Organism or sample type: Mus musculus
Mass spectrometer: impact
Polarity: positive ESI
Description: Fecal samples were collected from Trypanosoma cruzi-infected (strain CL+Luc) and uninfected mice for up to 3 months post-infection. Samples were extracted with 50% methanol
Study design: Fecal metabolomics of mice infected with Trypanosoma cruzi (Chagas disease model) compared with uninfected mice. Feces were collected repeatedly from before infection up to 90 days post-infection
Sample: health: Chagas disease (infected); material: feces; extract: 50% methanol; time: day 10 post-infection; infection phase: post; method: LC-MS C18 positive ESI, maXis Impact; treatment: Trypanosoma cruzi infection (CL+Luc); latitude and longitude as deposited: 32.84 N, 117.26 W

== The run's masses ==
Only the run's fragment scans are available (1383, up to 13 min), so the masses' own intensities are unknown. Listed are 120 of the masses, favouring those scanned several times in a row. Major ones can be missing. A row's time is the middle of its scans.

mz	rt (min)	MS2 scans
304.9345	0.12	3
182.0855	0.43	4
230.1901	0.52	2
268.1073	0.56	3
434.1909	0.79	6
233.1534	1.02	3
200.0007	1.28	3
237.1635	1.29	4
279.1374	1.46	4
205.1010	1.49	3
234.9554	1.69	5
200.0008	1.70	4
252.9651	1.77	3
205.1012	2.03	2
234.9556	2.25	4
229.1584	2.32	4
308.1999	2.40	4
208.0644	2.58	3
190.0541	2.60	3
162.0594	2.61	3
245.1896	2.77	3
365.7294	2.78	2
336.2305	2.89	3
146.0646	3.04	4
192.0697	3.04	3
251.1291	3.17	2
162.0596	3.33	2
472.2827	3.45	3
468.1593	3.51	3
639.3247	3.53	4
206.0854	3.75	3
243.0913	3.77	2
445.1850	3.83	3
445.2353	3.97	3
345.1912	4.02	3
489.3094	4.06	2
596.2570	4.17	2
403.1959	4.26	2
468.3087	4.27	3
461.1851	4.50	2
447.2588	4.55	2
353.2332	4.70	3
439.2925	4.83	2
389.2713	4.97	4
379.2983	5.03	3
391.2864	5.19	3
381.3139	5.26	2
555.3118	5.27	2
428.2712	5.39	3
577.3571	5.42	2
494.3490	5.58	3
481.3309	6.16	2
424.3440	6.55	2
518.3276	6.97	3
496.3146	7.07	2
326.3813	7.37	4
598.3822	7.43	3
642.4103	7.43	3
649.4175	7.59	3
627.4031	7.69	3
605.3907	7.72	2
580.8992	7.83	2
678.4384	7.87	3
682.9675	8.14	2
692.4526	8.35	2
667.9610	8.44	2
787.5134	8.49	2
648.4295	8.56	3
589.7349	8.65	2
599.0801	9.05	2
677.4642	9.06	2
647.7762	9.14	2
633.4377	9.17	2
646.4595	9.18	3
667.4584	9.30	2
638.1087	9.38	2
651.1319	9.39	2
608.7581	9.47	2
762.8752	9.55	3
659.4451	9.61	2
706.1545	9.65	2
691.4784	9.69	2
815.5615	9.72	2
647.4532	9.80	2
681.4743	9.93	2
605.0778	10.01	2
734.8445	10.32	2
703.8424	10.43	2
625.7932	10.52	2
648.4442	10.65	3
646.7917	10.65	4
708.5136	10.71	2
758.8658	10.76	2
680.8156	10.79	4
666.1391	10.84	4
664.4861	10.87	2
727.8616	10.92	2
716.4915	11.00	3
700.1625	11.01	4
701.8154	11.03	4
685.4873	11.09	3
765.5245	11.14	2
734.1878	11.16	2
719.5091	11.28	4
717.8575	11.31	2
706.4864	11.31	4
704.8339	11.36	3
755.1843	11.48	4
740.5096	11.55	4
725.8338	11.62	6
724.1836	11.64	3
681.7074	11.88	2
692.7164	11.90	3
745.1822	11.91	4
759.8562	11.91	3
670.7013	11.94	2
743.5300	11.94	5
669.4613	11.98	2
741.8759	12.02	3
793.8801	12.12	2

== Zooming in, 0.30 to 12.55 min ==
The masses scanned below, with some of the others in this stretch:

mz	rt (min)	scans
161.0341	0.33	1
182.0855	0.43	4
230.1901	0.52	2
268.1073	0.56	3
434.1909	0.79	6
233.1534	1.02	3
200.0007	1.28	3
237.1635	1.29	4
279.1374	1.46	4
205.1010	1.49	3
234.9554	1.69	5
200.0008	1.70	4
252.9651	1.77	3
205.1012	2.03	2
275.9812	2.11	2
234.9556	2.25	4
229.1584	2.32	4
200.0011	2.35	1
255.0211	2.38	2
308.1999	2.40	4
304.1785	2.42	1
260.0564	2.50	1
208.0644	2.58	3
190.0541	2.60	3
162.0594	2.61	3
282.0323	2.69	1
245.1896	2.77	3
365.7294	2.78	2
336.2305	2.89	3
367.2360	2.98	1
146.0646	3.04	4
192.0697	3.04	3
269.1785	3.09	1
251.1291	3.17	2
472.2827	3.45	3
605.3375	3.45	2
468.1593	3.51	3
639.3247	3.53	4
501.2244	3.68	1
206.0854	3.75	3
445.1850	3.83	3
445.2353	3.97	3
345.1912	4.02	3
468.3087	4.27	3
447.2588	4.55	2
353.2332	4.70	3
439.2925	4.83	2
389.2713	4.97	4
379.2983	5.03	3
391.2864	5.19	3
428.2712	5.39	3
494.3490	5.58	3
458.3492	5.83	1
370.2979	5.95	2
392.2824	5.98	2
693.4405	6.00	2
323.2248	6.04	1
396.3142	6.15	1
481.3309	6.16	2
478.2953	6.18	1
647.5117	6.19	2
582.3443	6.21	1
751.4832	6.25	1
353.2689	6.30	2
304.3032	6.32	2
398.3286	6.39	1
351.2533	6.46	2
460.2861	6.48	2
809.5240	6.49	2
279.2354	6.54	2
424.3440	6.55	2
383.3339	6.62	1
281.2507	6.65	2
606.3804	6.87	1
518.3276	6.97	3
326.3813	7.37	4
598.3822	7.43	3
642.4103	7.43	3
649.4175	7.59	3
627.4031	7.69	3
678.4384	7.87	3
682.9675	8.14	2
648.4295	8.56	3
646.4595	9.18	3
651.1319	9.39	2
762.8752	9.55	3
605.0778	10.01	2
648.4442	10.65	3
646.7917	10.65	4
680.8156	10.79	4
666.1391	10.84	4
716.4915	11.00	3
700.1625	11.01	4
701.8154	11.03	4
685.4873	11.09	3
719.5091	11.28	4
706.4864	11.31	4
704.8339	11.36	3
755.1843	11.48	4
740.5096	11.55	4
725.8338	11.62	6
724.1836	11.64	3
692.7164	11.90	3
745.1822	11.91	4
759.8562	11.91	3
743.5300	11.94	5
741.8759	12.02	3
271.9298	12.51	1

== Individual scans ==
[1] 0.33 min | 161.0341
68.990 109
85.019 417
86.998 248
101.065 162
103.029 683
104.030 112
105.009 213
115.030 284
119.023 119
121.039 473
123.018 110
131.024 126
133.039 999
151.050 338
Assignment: Mass differences fit CO to 133.039, CH2O to 131.024, C2H2O to 119.023. Candidate ion formulas, none certain: C8H5N2O2+ 0.50. The first would be C8H4N2O2 as [M+H]+. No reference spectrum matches.

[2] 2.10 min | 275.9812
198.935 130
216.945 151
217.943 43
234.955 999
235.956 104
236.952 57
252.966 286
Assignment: Reads as inorganic or metal-containing ion.

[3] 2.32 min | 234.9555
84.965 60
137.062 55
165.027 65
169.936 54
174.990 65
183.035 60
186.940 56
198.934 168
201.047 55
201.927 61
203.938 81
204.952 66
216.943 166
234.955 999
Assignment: Reads as inorganic or metal-containing ion. This scan alone may not settle the call.

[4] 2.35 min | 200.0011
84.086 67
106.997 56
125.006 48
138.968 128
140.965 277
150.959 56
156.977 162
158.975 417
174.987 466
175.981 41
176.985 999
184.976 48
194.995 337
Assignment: Reads as inorganic or metal-containing ion.

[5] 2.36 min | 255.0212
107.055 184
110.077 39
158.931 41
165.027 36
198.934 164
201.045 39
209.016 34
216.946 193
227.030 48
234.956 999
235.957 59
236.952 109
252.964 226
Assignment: Reads as inorganic or metal-containing ion.

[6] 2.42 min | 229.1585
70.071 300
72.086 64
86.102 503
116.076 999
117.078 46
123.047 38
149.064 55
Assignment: Best ion formula, uncertain: C16H21O+. May be an in-source fragment. Much of the strong signal is not assigned to this ion.

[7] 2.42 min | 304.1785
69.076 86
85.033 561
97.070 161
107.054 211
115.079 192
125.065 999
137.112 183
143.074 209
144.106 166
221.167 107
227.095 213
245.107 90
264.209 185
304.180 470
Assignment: Ion formula C14H26NO6+; adduct and structure open. Much of the strong signal is not assigned to this ion.

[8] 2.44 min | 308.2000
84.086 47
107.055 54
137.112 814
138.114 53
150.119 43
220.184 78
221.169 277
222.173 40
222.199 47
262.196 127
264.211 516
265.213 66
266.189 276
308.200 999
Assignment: Best ion formula, uncertain: C16H26N3O3+. This scan alone may not settle the call.

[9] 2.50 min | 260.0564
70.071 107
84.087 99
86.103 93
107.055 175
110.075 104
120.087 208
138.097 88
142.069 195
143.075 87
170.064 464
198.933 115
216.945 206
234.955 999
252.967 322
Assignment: Reads as iron adduct ion (FeC7H19NO4Na+).

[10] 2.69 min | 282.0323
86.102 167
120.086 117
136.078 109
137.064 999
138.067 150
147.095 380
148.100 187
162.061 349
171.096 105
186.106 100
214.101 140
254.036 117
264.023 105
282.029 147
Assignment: Mass differences fit H2O to 264.023, CO to 254.036. No confident formula. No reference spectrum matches.

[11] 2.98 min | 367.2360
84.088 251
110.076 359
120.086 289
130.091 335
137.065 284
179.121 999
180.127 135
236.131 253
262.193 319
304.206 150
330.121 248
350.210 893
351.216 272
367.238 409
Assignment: Mass differences fit NH3 to 350.210. No confident formula. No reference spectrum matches.

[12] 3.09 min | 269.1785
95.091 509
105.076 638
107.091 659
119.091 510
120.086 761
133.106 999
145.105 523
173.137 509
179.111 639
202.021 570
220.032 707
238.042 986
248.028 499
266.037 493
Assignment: Best ion formula, uncertain: C15H25O4+. This scan alone may not settle the call. Much of the strong signal is not assigned to this ion.

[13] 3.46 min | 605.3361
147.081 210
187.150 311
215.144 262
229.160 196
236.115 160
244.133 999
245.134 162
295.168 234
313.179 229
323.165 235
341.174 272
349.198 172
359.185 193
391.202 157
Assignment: Best ion formula, uncertain: C27H49N4O11+. This scan alone may not settle the call.
Peak formulas, by exact mass: 359.185 = C16H27N2O7+; 349.198 = C15H29N2O7+; 341.174 = C16H25N2O6+; 295.168 = C15H23N2O4+; 236.115 = C9H18NO6+; 229.160 = C16H21O+; 215.144 = C15H19O+; 187.150 = C14H19+; 147.081 = C10H11O+

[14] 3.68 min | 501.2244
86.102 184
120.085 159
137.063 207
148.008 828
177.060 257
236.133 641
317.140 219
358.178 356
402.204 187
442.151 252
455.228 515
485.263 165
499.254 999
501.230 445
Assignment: Mass differences fit C3H9N to 442.151. No confident formula. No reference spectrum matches.

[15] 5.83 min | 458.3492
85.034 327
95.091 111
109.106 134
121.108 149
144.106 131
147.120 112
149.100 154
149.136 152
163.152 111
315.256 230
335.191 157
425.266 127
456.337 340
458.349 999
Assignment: Best ion formula, uncertain: C25H48NO6+. Much of the strong signal is not assigned to this ion.

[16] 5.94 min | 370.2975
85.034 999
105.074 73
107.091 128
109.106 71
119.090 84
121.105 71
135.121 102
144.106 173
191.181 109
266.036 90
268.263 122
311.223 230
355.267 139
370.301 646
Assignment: Ion formula C21H40NO4+; adduct and structure open. Much of the strong signal is not assigned to this ion.

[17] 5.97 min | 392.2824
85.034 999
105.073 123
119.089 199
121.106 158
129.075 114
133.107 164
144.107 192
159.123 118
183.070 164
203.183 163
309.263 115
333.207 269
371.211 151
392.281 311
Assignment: Best ion formula, uncertain: C21H39NNaO4+. Another ion of the same compound would help confirm this. Much of the strong signal is not assigned to this ion.

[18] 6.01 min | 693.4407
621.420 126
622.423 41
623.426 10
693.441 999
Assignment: Likely formula C33H66O13 ([M+Na]+, ion C33H66NaO13+). Another ion of the same compound would help confirm this.

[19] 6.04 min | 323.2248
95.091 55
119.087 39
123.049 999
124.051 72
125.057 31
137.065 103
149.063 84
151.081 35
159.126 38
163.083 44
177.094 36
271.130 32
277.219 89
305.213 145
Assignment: Mass differences fit H2O to 305.213. Candidate ion formulas, none certain: C16H35O4S+ 0.08. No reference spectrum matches.

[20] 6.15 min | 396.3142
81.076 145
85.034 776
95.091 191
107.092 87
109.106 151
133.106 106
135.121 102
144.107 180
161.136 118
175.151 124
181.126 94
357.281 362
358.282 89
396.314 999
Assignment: Best ion formula, uncertain: C23H42NO4+. Much of the strong signal is not assigned to this ion.

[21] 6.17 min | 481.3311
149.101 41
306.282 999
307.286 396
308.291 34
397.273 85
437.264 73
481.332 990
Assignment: Candidate ion formulas, none certain: C26H45N2O6+ 0.31. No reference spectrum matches.

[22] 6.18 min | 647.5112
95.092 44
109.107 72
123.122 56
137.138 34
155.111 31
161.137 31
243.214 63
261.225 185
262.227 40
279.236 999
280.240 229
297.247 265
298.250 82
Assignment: Best ion formula, uncertain: C36H71O9+.
Peak formulas, by exact mass: 297.247 = C18H33O3+; 279.236 = C18H31O2+; 261.225 = C18H29O+; 243.214 = C18H27+

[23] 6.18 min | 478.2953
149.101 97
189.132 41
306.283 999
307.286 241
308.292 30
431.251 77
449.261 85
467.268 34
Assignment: A weak lead: LPE 18:2, C23H44NO7P, [M+H]+. This scan alone may not settle the call.
Peak formulas, by exact mass: 306.283 = C20H36NO+

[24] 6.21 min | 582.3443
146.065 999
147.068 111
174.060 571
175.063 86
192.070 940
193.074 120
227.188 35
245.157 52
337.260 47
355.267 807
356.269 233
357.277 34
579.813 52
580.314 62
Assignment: Ion formula C34H48NO7+; adduct and structure open. This scan alone may not settle the call.

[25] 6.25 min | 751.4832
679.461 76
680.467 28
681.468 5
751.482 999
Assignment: Best ion formula, uncertain: C36H72NaO14+. Another ion of the same compound would help confirm this.

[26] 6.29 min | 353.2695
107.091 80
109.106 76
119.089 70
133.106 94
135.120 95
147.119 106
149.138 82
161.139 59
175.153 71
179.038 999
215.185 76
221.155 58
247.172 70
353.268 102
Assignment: Best ion formula, uncertain: C21H37O4+. This scan alone may not settle the call. Much of the strong signal is not assigned to this ion.

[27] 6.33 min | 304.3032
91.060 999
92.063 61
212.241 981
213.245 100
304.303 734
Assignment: Best ion formula, uncertain: C21H38N+. This scan alone may not settle the call. Much of the strong signal is not assigned to this ion.

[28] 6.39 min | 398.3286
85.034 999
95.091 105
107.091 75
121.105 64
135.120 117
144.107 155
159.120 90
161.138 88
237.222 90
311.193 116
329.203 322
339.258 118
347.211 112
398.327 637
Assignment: Best ion formula, uncertain: C23H44NO4+. Much of the strong signal is not assigned to this ion.

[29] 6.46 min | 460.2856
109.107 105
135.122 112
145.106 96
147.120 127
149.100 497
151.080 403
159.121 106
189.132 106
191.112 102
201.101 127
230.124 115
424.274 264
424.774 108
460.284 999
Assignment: Best ion formula, uncertain: C23H43NO6P+. Another ion of the same compound would help confirm this. Much of the strong signal is not assigned to this ion.

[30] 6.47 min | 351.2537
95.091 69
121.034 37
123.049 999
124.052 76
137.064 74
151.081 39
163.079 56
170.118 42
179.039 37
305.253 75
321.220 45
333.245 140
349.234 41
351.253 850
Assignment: Best ion formula, uncertain: C19H36NaO4+. Another ion of the same compound would help confirm this. Much of the strong signal is not assigned to this ion.

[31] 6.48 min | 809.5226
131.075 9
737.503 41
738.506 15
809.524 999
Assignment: Best ion formula, uncertain: C39H78NaO15+. Another ion of the same compound would help confirm this.

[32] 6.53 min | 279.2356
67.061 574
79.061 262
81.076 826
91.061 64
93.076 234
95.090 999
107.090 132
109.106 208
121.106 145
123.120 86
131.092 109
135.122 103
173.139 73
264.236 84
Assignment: Best ion formula, uncertain: C18H31O2+. May be an in-source fragment. Much of the strong signal is not assigned to this ion.

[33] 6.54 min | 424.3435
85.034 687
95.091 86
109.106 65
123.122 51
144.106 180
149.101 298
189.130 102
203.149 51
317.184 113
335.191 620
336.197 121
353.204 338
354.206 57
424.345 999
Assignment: Best ion formula, uncertain: C25H46NO4+. Much of the strong signal is not assigned to this ion.

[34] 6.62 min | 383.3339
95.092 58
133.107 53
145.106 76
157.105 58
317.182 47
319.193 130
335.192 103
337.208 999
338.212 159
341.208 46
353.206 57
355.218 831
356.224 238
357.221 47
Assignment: Ion formula C27H43O+; adduct and structure open. This scan alone may not settle the call. Much of the strong signal is not assigned to this ion.

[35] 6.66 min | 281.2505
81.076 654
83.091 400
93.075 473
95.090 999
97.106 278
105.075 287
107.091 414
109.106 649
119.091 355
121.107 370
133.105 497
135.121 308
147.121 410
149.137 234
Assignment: Ion formula C18H33O2+; adduct and structure open. Much of the strong signal is not assigned to this ion.

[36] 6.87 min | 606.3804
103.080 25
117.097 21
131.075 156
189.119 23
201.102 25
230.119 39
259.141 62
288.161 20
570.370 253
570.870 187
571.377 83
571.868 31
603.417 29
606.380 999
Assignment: No confident formula. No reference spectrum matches.

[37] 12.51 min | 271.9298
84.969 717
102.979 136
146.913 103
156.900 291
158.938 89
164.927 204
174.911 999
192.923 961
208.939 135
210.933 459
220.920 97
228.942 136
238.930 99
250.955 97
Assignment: Reads as inorganic or metal-containing ion.

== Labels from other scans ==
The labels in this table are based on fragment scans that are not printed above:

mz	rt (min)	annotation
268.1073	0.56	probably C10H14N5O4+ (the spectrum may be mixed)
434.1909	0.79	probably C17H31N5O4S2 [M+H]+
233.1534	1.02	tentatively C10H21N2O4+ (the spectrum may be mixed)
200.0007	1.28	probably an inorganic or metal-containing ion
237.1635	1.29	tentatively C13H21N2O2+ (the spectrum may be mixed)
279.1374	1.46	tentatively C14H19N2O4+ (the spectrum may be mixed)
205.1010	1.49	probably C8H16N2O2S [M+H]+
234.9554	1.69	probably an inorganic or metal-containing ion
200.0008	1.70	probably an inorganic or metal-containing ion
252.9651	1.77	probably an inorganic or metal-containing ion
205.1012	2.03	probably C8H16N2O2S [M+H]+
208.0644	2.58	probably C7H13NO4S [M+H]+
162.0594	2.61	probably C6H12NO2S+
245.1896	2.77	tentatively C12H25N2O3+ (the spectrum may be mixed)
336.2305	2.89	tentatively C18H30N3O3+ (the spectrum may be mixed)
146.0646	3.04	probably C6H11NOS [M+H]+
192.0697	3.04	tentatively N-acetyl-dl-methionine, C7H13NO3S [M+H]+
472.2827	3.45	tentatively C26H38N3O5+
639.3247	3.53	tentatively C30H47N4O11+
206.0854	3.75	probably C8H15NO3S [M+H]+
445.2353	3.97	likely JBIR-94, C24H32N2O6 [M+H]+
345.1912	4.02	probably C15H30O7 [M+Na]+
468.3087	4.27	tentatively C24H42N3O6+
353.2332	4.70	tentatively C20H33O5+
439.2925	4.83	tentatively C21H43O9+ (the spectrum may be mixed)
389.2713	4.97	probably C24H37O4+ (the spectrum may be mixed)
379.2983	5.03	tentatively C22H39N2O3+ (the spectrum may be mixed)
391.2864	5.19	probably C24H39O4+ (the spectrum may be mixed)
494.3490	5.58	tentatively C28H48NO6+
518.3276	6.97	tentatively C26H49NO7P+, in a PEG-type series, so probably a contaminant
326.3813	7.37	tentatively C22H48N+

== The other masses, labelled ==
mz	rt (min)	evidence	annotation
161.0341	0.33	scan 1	unlabelled
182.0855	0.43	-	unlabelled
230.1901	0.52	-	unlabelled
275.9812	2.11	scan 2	probably an inorganic or metal-containing ion
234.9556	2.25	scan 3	probably an inorganic or metal-containing ion
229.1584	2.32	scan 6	tentatively C16H21O+ (the spectrum may be mixed)
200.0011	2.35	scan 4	probably an inorganic or metal-containing ion
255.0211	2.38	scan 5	probably an inorganic or metal-containing ion
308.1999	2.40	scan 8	tentatively C16H26N3O3+
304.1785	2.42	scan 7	probably C14H26NO6+ (the spectrum may be mixed)
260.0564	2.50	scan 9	probably an iron adduct ion
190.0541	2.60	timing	probably [M+H-H2O]+ of the molecule that gives 208.0644 (C7H13NO4S)
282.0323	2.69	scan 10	unlabelled
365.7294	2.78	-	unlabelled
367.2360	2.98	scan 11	unlabelled
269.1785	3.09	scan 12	tentatively C15H25O4+ (the spectrum may be mixed)
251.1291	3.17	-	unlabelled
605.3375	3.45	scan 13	tentatively C27H49N4O11+
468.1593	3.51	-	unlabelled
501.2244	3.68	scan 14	unlabelled
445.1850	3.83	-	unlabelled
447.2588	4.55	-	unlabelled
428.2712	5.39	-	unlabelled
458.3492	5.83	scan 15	tentatively C25H48NO6+ (the spectrum may be mixed)
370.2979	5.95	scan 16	probably C21H40NO4+ (the spectrum may be mixed)
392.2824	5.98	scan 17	tentatively C21H39NNaO4+ (the spectrum may be mixed)
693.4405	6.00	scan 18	probably C33H66O13 [M+Na]+
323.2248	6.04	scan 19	unlabelled
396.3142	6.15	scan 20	tentatively C23H42NO4+ (the spectrum may be mixed)
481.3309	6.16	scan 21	unlabelled
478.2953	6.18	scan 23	tentatively LPE 18:2, C23H44NO7P [M+H]+
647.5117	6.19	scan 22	tentatively C36H71O9+
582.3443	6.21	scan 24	probably C34H48NO7+
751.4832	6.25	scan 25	tentatively C36H72NaO14+
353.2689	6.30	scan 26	tentatively C21H37O4+ (the spectrum may be mixed)
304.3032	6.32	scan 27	tentatively C21H38N+ (the spectrum may be mixed)
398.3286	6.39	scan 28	tentatively C23H44NO4+ (the spectrum may be mixed)
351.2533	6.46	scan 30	tentatively C19H36NaO4+ (the spectrum may be mixed)
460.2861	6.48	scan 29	tentatively C23H43NO6P+ (the spectrum may be mixed)
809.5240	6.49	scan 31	tentatively C39H78NaO15+
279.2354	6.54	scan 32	tentatively C18H31O2+ (the spectrum may be mixed)
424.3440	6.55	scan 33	tentatively C25H46NO4+ (the spectrum may be mixed)
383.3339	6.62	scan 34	probably C27H43O+ (the spectrum may be mixed)
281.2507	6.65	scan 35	probably C18H33O2+ (the spectrum may be mixed)
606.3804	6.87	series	probably a PEG-type polymer or detergent, in a series 44.026 Da apart in neutral mass
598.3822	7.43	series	probably a PEG-type polymer or detergent, in a series 44.026 Da apart in neutral mass
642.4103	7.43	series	probably a PEG-type polymer or detergent, in a series 44.026 Da apart in neutral mass
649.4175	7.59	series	probably a PEG-type polymer or detergent, in a series 44.026 Da apart in neutral mass
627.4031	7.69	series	probably a PEG-type polymer or detergent, in a series 44.026 Da apart in neutral mass
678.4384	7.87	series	probably a PEG-type polymer or detergent, in a series 44.026 Da apart in neutral mass
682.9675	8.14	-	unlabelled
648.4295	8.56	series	probably a PEG-type polymer or detergent, in a series 44.026 Da apart in neutral mass
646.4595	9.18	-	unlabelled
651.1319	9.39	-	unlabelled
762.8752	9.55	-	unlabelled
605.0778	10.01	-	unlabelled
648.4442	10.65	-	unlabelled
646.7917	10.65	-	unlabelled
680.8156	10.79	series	probably a PEG-type polymer or detergent, in a series 44.026 Da apart in neutral mass
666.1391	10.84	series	probably a PEG-type polymer or detergent, in a series 44.026 Da apart in neutral mass
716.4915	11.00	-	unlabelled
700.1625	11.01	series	probably a PEG-type polymer or detergent, in a series 44.026 Da apart in neutral mass
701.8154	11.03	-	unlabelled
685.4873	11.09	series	probably a PEG-type polymer or detergent, in a series 44.026 Da apart in neutral mass
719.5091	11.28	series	probably a PEG-type polymer or detergent, in a series 44.026 Da apart in neutral mass
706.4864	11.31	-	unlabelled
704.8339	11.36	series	probably a PEG-type polymer or detergent, in a series 44.026 Da apart in neutral mass
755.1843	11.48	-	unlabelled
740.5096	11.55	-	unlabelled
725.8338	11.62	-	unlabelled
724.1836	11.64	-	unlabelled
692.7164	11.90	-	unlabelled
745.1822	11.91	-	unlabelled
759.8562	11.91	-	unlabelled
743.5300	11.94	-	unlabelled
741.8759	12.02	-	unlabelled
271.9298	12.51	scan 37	probably an inorganic or metal-containing ion

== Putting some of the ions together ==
- At 2.58 min, 2 masses probably come from one molecule, C7H13NO4S: 208.0644 [M+H]+ and 190.0541 [M+H-H2O]+.